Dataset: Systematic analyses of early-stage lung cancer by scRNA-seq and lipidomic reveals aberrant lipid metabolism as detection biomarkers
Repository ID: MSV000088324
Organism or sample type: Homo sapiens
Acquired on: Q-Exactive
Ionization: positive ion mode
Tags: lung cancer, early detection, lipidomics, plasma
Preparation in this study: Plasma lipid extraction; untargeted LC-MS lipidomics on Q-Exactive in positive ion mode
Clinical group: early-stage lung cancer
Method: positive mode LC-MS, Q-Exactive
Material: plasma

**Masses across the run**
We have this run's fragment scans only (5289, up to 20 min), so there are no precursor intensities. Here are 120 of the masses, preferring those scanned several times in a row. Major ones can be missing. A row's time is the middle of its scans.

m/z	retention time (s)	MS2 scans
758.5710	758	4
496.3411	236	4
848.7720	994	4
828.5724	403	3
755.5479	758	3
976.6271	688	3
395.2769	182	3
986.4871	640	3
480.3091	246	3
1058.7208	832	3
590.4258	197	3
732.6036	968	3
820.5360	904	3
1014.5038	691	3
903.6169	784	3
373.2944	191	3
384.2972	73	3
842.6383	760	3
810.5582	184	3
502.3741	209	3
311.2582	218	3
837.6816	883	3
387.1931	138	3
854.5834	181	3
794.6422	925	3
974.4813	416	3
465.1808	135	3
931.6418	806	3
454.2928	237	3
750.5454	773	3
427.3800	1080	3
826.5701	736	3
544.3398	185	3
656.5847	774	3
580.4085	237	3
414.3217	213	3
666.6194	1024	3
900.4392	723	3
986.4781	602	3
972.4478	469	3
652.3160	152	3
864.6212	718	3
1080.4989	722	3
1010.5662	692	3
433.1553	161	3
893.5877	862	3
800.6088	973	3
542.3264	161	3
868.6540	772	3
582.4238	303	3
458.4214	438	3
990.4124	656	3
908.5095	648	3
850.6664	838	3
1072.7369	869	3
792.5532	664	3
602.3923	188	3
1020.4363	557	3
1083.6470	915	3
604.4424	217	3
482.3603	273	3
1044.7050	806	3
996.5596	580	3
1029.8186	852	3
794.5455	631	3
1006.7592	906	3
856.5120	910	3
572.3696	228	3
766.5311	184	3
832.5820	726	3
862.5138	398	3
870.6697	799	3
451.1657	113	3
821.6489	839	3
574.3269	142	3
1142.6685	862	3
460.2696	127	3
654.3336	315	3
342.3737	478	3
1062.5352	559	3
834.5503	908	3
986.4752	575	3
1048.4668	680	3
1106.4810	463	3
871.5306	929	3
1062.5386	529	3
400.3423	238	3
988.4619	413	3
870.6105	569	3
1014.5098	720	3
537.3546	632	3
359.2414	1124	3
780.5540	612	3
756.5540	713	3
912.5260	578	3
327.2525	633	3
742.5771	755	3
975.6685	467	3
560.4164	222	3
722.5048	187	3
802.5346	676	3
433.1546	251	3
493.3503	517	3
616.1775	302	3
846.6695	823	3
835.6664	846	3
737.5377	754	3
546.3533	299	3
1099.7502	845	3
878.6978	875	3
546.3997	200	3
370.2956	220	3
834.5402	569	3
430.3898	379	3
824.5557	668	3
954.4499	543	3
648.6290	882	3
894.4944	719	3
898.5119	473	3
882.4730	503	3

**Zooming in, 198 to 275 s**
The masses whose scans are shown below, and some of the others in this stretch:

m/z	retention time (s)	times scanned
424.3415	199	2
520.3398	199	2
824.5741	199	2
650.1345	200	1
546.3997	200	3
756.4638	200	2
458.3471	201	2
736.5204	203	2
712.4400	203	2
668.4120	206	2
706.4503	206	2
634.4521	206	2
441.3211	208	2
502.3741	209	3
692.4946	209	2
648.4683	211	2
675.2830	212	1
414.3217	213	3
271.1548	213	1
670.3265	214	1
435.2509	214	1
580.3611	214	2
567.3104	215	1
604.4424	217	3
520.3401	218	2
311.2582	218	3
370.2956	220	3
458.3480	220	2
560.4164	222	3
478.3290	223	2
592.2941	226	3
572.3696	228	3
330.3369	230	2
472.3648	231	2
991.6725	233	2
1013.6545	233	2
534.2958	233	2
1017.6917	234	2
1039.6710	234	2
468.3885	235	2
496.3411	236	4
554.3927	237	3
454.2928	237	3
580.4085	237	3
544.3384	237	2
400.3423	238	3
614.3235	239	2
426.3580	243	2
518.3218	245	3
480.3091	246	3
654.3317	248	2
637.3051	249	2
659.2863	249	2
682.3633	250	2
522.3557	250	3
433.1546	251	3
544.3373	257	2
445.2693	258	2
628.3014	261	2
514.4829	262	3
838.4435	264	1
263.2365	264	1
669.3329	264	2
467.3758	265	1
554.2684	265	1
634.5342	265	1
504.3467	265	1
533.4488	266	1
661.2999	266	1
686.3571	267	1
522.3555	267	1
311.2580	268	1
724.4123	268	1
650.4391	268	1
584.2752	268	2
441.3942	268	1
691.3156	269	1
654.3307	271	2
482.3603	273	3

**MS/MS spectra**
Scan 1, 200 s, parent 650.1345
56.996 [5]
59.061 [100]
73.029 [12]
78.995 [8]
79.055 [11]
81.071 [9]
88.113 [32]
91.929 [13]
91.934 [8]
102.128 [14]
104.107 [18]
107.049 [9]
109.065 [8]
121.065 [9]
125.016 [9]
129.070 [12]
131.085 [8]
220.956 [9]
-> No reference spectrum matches. Formula candidates: C20H34N3O17P2+ 0.28. Small ions: 129.070 C10H9+, 104.107 C5H14NO+, 102.128 C6H16N+, 88.113 C5H14N+, 81.071 C6H9+, 79.055 C6H7+, 73.029 C3H5O2+, 59.061 C2H7N2+, 56.996 C2HO2+.

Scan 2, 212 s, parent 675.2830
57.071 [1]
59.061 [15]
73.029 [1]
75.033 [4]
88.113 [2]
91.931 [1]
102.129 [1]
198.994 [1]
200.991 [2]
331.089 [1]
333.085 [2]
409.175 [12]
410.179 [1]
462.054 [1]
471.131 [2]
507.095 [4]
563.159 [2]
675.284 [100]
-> Best ion formula, uncertain: C33H50NaO9P2+. This ion alone may not settle the call.

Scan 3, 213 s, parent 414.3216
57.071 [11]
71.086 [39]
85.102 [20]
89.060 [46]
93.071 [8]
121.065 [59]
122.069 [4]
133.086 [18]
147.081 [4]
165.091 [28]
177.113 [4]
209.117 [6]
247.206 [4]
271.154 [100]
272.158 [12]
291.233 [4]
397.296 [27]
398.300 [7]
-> C23H44NO5+; most likely C23H40O5 as [M+NH4]+. No structure assigned. Estimated probability 0.98.
Peak assignments: 397.296: C23H41O5+ (loss of NH3); 271.154: C14H23O5+ (loss of C9H21N); 209.117: C12H17O3+; 165.091: C10H13O2+; 147.081: C10H11O+; 121.065: C8H9O+; 93.071: C7H9+; 85.102: C6H13+; 71.086: C5H11+; 57.071: C4H9+

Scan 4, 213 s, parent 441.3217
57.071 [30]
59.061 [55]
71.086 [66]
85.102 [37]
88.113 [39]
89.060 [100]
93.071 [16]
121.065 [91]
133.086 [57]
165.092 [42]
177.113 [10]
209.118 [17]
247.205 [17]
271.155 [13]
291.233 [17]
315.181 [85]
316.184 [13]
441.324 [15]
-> [M+H]+ of C25H44O6; a weak lead is CCCCCCC(C)(C)c1ccc(OCCOCCOCCOCCOCCO)cc1 or something close to it. Estimated probability 0.51. Class: Benzene and substituted derivatives.
Peak assignments: 441.324: precursor; 315.181: C16H27O6+ (loss of C9H18); 291.233: C19H31O2+ (loss of C6H14O4); 271.155: C14H23O5+ (loss of C11H22O); 247.205: C17H27O+ (loss of C8H18O5); 209.118: C12H17O3+; 165.092: C10H13O2+; 121.065: C8H9O+; 93.071: C7H9+; 85.102: C6H13+; 71.086: C5H11+; 57.071: C4H9+
Candidates for C25H44O6 [M+H]+, with the chance of each: 0.19 CCCCCCC(C)(C)c1ccc(OCCOCCOCCOCCOCCO)cc1; 0.13 CCCCCCCCCc1ccc(OCCOCCOCCOCCOCCO)cc1; 0.68 not listed

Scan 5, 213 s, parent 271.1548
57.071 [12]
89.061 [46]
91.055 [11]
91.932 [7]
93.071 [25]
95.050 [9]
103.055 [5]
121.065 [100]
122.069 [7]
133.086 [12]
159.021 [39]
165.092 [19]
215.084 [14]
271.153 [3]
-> Tentatively 2-[2-[2-(2-phenoxyethoxy)ethoxy]ethoxy]ethanol, OCCOCCOCCOCCOc1ccccc1 (C14H22O5, [M+H]+). Estimated probability 0.69.
Peak assignments: 271.153: precursor; 165.092: C10H13O2+ (loss of C4H10O3); 133.086: C6H13O3+ (loss of C8H10O2); 121.065: C8H9O+ (loss of C6H14O4); 103.055: C8H7+; 95.050: C6H7O+ (loss of C8H16O4); 93.071: C7H9+ (loss of C7H14O5); 91.055: C7H7+ (loss of C7H16O5); 89.061: C4H9O2+ (loss of C10H14O3); 57.071: C4H9+
Candidates for C14H22O5 [M+H]+, with the chance of each: 0.69 2-[2-[2-(2-phenoxyethoxy)ethoxy]ethoxy]ethanol, OCCOCCOCCOCCOc1ccccc1; 0.31 not listed

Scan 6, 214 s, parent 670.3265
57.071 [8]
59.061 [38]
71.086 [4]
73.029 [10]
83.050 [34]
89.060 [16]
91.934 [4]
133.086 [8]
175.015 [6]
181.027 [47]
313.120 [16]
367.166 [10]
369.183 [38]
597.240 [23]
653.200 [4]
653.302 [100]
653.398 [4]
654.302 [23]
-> C33H54NO9P2+; most likely C33H50O9P2 as [M+NH4]+. No structure assigned. A better scan would help confirm this. Estimated probability 0.74.
Peak assignments: 653.302: C33H51O9P2+ (loss of NH3); 597.240: C29H43O9P2+ (loss of C4H11N); 369.183: C19H30O5P+; 313.120: C15H22O5P+; 181.027: C5H10O5P+; 175.015: C6H8O4P+; 83.050: C5H7O+; 73.029: C3H5O2+; 57.071: C4H9+

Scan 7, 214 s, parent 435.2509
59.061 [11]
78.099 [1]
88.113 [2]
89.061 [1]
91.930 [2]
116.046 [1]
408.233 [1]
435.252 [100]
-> Comes out with scan 3, and the two masses fit one molecule, C23H40O5, as [M+NH4]+ there and [M+K]+ here. Without that clue: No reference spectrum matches. No confident formula. Small ions: 89.061 C4H9O2+, 88.113 C5H14N+, 59.061 C2H7N2+.

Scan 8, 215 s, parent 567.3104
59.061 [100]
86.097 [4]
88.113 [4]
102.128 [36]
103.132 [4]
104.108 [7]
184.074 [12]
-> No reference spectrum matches. No confident formula. Small ions: 104.108 C5H14NO+, 102.128 C6H16N+, 59.061 C2H7N2+.

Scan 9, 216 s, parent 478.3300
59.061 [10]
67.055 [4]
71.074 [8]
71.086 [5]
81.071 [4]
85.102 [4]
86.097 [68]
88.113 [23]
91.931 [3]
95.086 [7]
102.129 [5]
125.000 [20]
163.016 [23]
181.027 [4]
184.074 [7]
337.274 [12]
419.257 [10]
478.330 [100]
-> Probably LPC 16:0, C24H50NO7P, as [M+H-H2O]+. Estimated probability 0.79.
Peak assignments: 478.330: precursor; 419.257: C21H40O6P+ (loss of C3H9N); 337.274: C21H37O3+; 181.027: C5H10O5P+; 163.016: C5H8O4P+; 125.000: C2H6O4P+; 102.129: C6H16N+; 95.086: C7H11+; 88.113: C5H14N+; 86.097: C5H12N+; 85.102: C6H13+; 81.071: C6H9+; 71.086: C5H11+; 67.055: C5H7+

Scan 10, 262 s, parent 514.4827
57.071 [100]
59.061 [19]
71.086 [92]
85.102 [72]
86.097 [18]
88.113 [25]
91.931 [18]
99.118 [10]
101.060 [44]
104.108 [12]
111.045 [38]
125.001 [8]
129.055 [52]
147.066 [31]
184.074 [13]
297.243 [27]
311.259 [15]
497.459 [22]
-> The ion is C31H64NO4+. Estimated probability 1.00. Class: Fatty Acyls.
Peak assignments: 497.459: C31H61O4+ (loss of NH3); 147.066: C6H11O4+; 129.055: C6H9O3+; 111.045: C6H7O2+; 101.060: C5H9O2+; 99.118: C7H15+; 85.102: C6H13+; 71.086: C5H11+; 57.071: C4H9+

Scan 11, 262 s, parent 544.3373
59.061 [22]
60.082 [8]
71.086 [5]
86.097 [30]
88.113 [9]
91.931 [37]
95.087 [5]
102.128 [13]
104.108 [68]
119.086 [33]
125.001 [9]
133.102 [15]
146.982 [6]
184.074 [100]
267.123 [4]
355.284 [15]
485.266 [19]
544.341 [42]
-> The ion is C26H52NNaO7P+. This ion alone may not settle the call. Estimated probability 0.98.
Peak assignments: 544.341: precursor; 485.266: C23H43NaO7P+ (loss of C3H9N); 146.982: C2H5NaO4P+; 133.102: C10H13+; 119.086: C9H11+; 104.108: C5H14NO+; 102.128: C6H16N+; 95.087: C7H11+; 88.113: C5H14N+; 86.097: C5H12N+; 71.086: C5H11+; 60.082: C3H10N+

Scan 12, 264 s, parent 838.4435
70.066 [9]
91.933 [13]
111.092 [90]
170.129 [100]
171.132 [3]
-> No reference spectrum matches. No confident formula. Small ions: 111.092 C6H11N2+, 70.066 C4H8N+.

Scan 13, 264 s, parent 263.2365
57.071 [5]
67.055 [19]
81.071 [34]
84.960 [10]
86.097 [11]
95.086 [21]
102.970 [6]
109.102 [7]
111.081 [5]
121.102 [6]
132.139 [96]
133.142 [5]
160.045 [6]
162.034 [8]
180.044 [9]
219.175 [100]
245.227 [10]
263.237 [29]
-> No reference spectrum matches. No confident formula. Small ions: 121.102 C9H13+, 109.102 C8H13+, 95.086 C7H11+, 81.071 C6H9+, 67.055 C5H7+, 57.071 C4H9+.

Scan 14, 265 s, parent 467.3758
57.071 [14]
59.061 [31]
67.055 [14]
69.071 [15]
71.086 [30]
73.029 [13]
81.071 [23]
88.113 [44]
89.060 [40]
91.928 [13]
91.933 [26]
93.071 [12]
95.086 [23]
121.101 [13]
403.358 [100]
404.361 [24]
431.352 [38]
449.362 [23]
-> Best ion formula, uncertain: C28H51O5+. A better scan would help confirm this. Estimated probability 0.69.
Peak assignments: 449.362: C28H49O4+ (loss of H2O); 431.352: C28H47O3+ (loss of 2 H2O); 403.358: C27H47O2+ (loss of CH2O2 + H2O); 121.101: C9H13+; 95.086: C7H11+; 93.071: C7H9+; 81.071: C6H9+; 73.029: C3H5O2+; 71.086: C5H11+; 69.071: C5H9+; 67.055: C5H7+; 57.071: C4H9+

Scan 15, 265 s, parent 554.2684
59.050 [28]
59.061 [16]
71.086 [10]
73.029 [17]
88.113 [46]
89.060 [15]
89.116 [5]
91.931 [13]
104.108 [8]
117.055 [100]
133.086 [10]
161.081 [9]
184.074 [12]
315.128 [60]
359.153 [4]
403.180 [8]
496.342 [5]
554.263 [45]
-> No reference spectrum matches. No confident formula. Small ions: 117.055 C5H9O3+, 104.108 C5H14NO+, 89.060 C4H9O2+, 88.113 C5H14N+, 73.029 C3H5O2+, 71.086 C5H11+, 59.061 C2H7N2+, 59.050 C3H7O+.

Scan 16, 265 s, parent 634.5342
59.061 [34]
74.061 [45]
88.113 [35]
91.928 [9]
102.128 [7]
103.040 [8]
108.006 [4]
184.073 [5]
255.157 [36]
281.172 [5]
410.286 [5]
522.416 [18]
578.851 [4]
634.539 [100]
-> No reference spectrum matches. Formula candidates: C34H72N3O7+ 0.11. Small ions: 103.040 C4H7O3+, 102.128 C6H16N+, 88.113 C5H14N+, 74.061 C3H8NO+, 59.061 C2H7N2+.

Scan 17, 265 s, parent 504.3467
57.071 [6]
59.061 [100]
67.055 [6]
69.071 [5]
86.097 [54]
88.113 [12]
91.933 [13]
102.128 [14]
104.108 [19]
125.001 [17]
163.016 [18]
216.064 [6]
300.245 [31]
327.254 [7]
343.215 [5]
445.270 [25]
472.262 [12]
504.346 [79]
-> Best ion formula, uncertain: C26H51NO6P+. Estimated probability 0.81. Class: Glycerophospholipids. A better scan would help confirm this.
Peak assignments: 504.346: precursor; 216.064: C5H15NO6P+; 163.016: C5H8O4P+; 125.001: C2H6O4P+; 104.108: C5H14NO+; 102.128: C6H16N+; 88.113: C5H14N+; 86.097: C5H12N+; 69.071: C5H9+; 67.055: C5H7+; 57.071: C4H9+

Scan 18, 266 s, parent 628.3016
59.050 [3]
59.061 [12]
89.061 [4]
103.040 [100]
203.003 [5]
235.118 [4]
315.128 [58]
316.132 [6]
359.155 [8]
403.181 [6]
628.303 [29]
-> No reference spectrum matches. Formula candidates: C24H46N5O14+ 0.16. Small ions: 103.040 C4H7O3+, 59.061 C2H7N2+.

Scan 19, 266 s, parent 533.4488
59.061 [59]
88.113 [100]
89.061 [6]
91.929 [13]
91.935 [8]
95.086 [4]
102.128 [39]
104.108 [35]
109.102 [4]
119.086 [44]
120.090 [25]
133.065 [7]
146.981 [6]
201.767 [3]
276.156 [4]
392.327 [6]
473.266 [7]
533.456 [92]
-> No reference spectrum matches. No confident formula. Small ions: 119.086 C9H11+, 104.108 C5H14NO+, 102.128 C6H16N+, 89.061 C4H9O2+, 88.113 C5H14N+, 59.061 C2H7N2+.

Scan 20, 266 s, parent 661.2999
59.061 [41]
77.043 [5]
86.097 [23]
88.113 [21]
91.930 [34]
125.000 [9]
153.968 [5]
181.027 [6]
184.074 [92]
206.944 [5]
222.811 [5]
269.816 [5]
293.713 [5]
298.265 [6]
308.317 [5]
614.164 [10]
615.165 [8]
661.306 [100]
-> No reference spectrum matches. No confident formula. Small ions: 88.113 C5H14N+, 86.097 C5H12N+, 59.061 C2H7N2+.

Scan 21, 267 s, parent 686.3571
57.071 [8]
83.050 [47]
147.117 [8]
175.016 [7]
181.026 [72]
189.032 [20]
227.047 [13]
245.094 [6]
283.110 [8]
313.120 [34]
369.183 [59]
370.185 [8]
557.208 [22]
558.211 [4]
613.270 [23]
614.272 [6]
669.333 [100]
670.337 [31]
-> C34H58NO9P2+; most likely C34H54O9P2 as [M+NH4]+. No structure assigned. Estimated probability 0.80.
Peak assignments: 669.333: C34H55O9P2+ (loss of NH3); 613.270: C30H47O9P2+ (loss of C4H11N); 557.208: C26H39O9P2+ (loss of C8H19N); 369.183: C19H30O5P+; 313.120: C15H22O5P+; 283.110: C14H20O4P+; 245.094: C11H18O4P+; 227.047: C10H12O4P+; 189.032: C7H10O4P+; 181.026: C5H10O5P+; 175.016: C6H8O4P+; 147.117: C11H15+; 83.050: C5H7O+; 57.071: C4H9+

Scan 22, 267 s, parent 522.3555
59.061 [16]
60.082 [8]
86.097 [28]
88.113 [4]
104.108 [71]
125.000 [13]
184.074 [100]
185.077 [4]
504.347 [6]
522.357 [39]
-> Lipid: LPC 18:1 (C26H52NO7P, [M+H]+).
Peak assignments: 522.357: precursor; 504.347: C26H51NO6P+ (loss of H2O); 125.000: C2H6O4P+; 104.108: C5H14NO+; 88.113: C5H14N+; 86.097: C5H12N+; 60.082: C3H10N+

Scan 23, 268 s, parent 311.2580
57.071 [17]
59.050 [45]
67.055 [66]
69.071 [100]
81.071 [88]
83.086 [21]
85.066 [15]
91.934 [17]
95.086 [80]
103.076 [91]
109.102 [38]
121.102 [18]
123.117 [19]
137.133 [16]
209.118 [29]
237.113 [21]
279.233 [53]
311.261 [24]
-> The ion is C19H35O3+. Estimated probability 0.99.
Peak assignments: 311.261: precursor; 279.233: C18H31O2+ (loss of CH4O); 137.133: C10H17+ (loss of C9H18O3); 123.117: C9H15+ (loss of C10H20O3); 121.102: C9H13+ (loss of C10H22O3); 109.102: C8H13+; 103.076: C5H11O2+; 95.086: C7H11+; 85.066: C5H9O+; 83.086: C6H11+; 81.071: C6H9+; 69.071: C5H9+; 67.055: C5H7+; 59.050: C3H7O+; 57.071: C4H9+

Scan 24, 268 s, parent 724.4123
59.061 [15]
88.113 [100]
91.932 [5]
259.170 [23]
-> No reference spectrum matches. No confident formula. Small ions: 88.113 C5H14N+, 59.061 C2H7N2+.

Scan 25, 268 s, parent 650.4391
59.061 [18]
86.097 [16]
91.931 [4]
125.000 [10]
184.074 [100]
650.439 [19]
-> A weak lead: PC 25:1;O, C33H65NO9P, [M]+. Estimated probability 0.69.
Peak assignments: 650.439: precursor; 125.000: C2H6O4P+; 86.097: C5H12N+

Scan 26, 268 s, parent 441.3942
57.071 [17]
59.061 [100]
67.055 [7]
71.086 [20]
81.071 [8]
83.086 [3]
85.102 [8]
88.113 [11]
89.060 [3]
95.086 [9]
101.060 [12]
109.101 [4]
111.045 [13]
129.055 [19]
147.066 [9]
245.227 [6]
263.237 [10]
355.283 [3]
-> C27H53O4+; most likely C27H52O4 as [M+H]+. No structure assigned. Some main peaks are unassigned, so the spectrum may be mixed.

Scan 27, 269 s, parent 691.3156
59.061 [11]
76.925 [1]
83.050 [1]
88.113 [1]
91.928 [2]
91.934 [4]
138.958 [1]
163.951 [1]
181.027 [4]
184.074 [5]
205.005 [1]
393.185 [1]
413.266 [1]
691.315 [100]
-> Comes out with scan 21, and together they fit one molecule, C34H54O9P2, as [M+NH4]+ there and [M+Na]+ here. From this scan alone: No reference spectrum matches. No confident formula. Small ions: 88.113 C5H14N+, 59.061 C2H7N2+.

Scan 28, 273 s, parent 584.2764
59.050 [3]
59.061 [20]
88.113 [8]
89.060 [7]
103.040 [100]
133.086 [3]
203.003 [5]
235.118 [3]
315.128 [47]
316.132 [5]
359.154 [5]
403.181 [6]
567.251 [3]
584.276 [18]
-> Best ion formula, uncertain: C27H48Cl2NO8+. Estimated probability 0.65.
Peak assignments: 584.276: precursor; 403.181: C21H33Cl2O3+ (loss of C6H15NO5); 359.154: C19H29Cl2O2+; 315.128: C17H25Cl2O+; 203.003: C9H9Cl2O+; 103.040: C4H7O3+
Candidates for C27H44Cl2O8 [M+NH4]+, with the chance of each: 0.08 CCCCCCCCCc1cc(Cl)c(OCCOCCOCCOCCOCCOCC(=O)O)c(Cl)c1 (in silico); 0.03 CCCCCCCCCc1ccc(OCCOCCOCCOCCOCCOCC(=O)O)c(Cl)c1Cl (in silico); 0.89 not listed

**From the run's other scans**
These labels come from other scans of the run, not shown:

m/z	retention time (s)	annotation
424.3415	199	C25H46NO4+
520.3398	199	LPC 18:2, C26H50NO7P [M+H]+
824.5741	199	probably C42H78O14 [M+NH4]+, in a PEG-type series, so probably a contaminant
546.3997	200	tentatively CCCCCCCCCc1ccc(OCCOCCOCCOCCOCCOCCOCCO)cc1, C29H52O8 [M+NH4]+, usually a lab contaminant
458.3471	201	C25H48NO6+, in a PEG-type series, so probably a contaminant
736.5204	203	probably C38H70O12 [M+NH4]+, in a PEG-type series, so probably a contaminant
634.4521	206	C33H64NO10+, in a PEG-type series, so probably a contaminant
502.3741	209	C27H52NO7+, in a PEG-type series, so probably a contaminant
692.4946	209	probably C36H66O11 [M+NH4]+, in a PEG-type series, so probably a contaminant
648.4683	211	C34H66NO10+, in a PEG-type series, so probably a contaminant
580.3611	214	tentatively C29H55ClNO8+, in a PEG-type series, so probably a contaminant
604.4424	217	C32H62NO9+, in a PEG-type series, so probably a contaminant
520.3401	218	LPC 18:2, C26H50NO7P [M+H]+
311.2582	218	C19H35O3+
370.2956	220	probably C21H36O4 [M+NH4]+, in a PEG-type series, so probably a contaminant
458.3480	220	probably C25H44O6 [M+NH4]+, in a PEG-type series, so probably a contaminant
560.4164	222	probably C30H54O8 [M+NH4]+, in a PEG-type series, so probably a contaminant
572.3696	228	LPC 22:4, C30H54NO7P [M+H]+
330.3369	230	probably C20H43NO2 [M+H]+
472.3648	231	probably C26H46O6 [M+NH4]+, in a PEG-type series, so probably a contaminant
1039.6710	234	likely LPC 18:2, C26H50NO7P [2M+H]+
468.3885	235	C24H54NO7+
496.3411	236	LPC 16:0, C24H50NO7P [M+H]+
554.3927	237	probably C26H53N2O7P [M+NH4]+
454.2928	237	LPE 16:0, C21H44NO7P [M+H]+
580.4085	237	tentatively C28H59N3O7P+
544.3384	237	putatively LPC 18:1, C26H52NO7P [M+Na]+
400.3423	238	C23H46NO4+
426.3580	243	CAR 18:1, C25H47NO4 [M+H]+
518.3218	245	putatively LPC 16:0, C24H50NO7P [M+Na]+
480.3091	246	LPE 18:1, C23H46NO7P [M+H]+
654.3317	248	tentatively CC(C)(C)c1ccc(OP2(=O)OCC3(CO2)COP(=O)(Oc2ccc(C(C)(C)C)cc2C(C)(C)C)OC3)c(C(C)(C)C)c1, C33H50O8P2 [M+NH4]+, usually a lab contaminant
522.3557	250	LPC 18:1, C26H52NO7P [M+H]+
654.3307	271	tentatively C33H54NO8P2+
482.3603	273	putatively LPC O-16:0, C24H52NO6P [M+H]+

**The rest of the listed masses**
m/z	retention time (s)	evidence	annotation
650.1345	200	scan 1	unknown
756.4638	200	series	likely an ethoxylated polymer, in a series with steps of C2H4O
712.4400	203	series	likely an ethoxylated polymer, in a series with steps of C2H4O
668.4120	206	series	likely an ethoxylated polymer, in a series with steps of C2H4O
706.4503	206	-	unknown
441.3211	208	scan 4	tentatively CCCCCCC(C)(C)c1ccc(OCCOCCOCCOCCOCCO)cc1 or an isomer, C25H44O6 [M+H]+, usually a lab contaminant
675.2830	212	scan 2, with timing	probably [M+Na]+ of the molecule that gives 670.3265 (C33H50O9P2)
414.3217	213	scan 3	probably C23H40O5 [M+NH4]+, in a PEG-type series, so probably a contaminant
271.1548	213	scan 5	tentatively 2-[2-[2-(2-phenoxyethoxy)ethoxy]ethoxy]ethanol, C14H22O5 [M+H]+, usually a lab contaminant
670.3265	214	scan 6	probably C33H50O9P2 [M+NH4]+
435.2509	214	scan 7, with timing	probably [M+K]+ of the molecule that gives 414.3217 (C23H40O5), in a PEG-type series, so probably a contaminant
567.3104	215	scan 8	unknown
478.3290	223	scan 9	likely LPC 16:0, C24H50NO7P [M+H-H2O]+
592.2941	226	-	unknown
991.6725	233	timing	probably [2M+H]+ of the molecule that gives 496.3411 (LPC 16:0)
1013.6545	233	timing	probably [2M+Na]+ of the molecule that gives 496.3411 (LPC 16:0)
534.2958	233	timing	probably [M+K]+ of the molecule that gives 496.3411 (LPC 16:0)
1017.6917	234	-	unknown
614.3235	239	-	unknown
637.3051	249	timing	probably [M+H]+ of the molecule that gives 654.3317 (C33H50O8P2), usually a lab contaminant
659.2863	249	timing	probably [M+Na]+ of the molecule that gives 654.3317 (C33H50O8P2), usually a lab contaminant
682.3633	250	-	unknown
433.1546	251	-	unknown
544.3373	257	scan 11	probably C26H52NNaO7P+
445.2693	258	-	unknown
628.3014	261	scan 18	unknown
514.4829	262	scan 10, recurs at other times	C31H64NO4+ (perhaps background, or a peak's tail)
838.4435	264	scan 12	unknown
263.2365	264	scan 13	unknown
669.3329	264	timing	probably [M+H]+ of the molecule that gives 686.3571 (C34H54O9P2)
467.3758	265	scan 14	tentatively C28H51O5+
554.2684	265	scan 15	unknown
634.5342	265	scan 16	unknown
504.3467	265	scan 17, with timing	probably [M+H-H2O]+ of the molecule that gives 522.3555 (LPC 18:1)
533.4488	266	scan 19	unknown
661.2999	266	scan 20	unknown
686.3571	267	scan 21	probably C34H54O9P2 [M+NH4]+
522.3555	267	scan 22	LPC 18:1, C26H52NO7P [M+H]+
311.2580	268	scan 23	C19H35O3+
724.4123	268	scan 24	unknown
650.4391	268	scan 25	tentatively PC 25:1;O, C33H65NO9P [M]+
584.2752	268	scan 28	tentatively C27H48Cl2NO8+
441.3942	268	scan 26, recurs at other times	probably C27H52O4 [M+H]+ (the spectrum may be mixed) (perhaps background, or a peak's tail)
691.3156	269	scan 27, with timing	probably [M+Na]+ of the molecule that gives 686.3571 (C34H54O9P2)

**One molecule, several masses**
- At 213 s, 2 masses probably come from one molecule, C23H40O5, in a PEG-type series, so probably a contaminant: 414.3217 [M+NH4]+ and 435.2509 [M+K]+.
- At 214 s, 2 masses probably come from one molecule, C33H50O9P2: 670.3265 [M+NH4]+ and 675.2830 [M+Na]+.
- At 236 s, 4 masses probably come from one molecule, LPC 16:0 (C24H50NO7P): 496.3411 [M+H]+, 534.2958 [M+K]+, 991.6725 [2M+H]+ and 1013.6545 [2M+Na]+.
- At 248 s, 3 masses probably come from one molecule, tentatively CC(C)(C)c1ccc(OP2(=O)OCC3(CO2)COP(=O)(Oc2ccc(C(C)(C)C)cc2C(C)(C)C)OC3)c(C(C)(C)C)c1 (C33H50O8P2), usually a lab contaminant: 654.3317 [M+NH4]+, 637.3051 [M+H]+ and 659.2863 [M+Na]+.
- At 267 s, 3 masses probably come from one molecule, C34H54O9P2: 686.3571 [M+NH4]+, 669.3329 [M+H]+ and 691.3156 [M+Na]+.
- At 267 s, 2 masses probably come from one molecule, LPC 18:1 (C26H52NO7P): 522.3555 [M+H]+ and 504.3467 [M+H-H2O]+.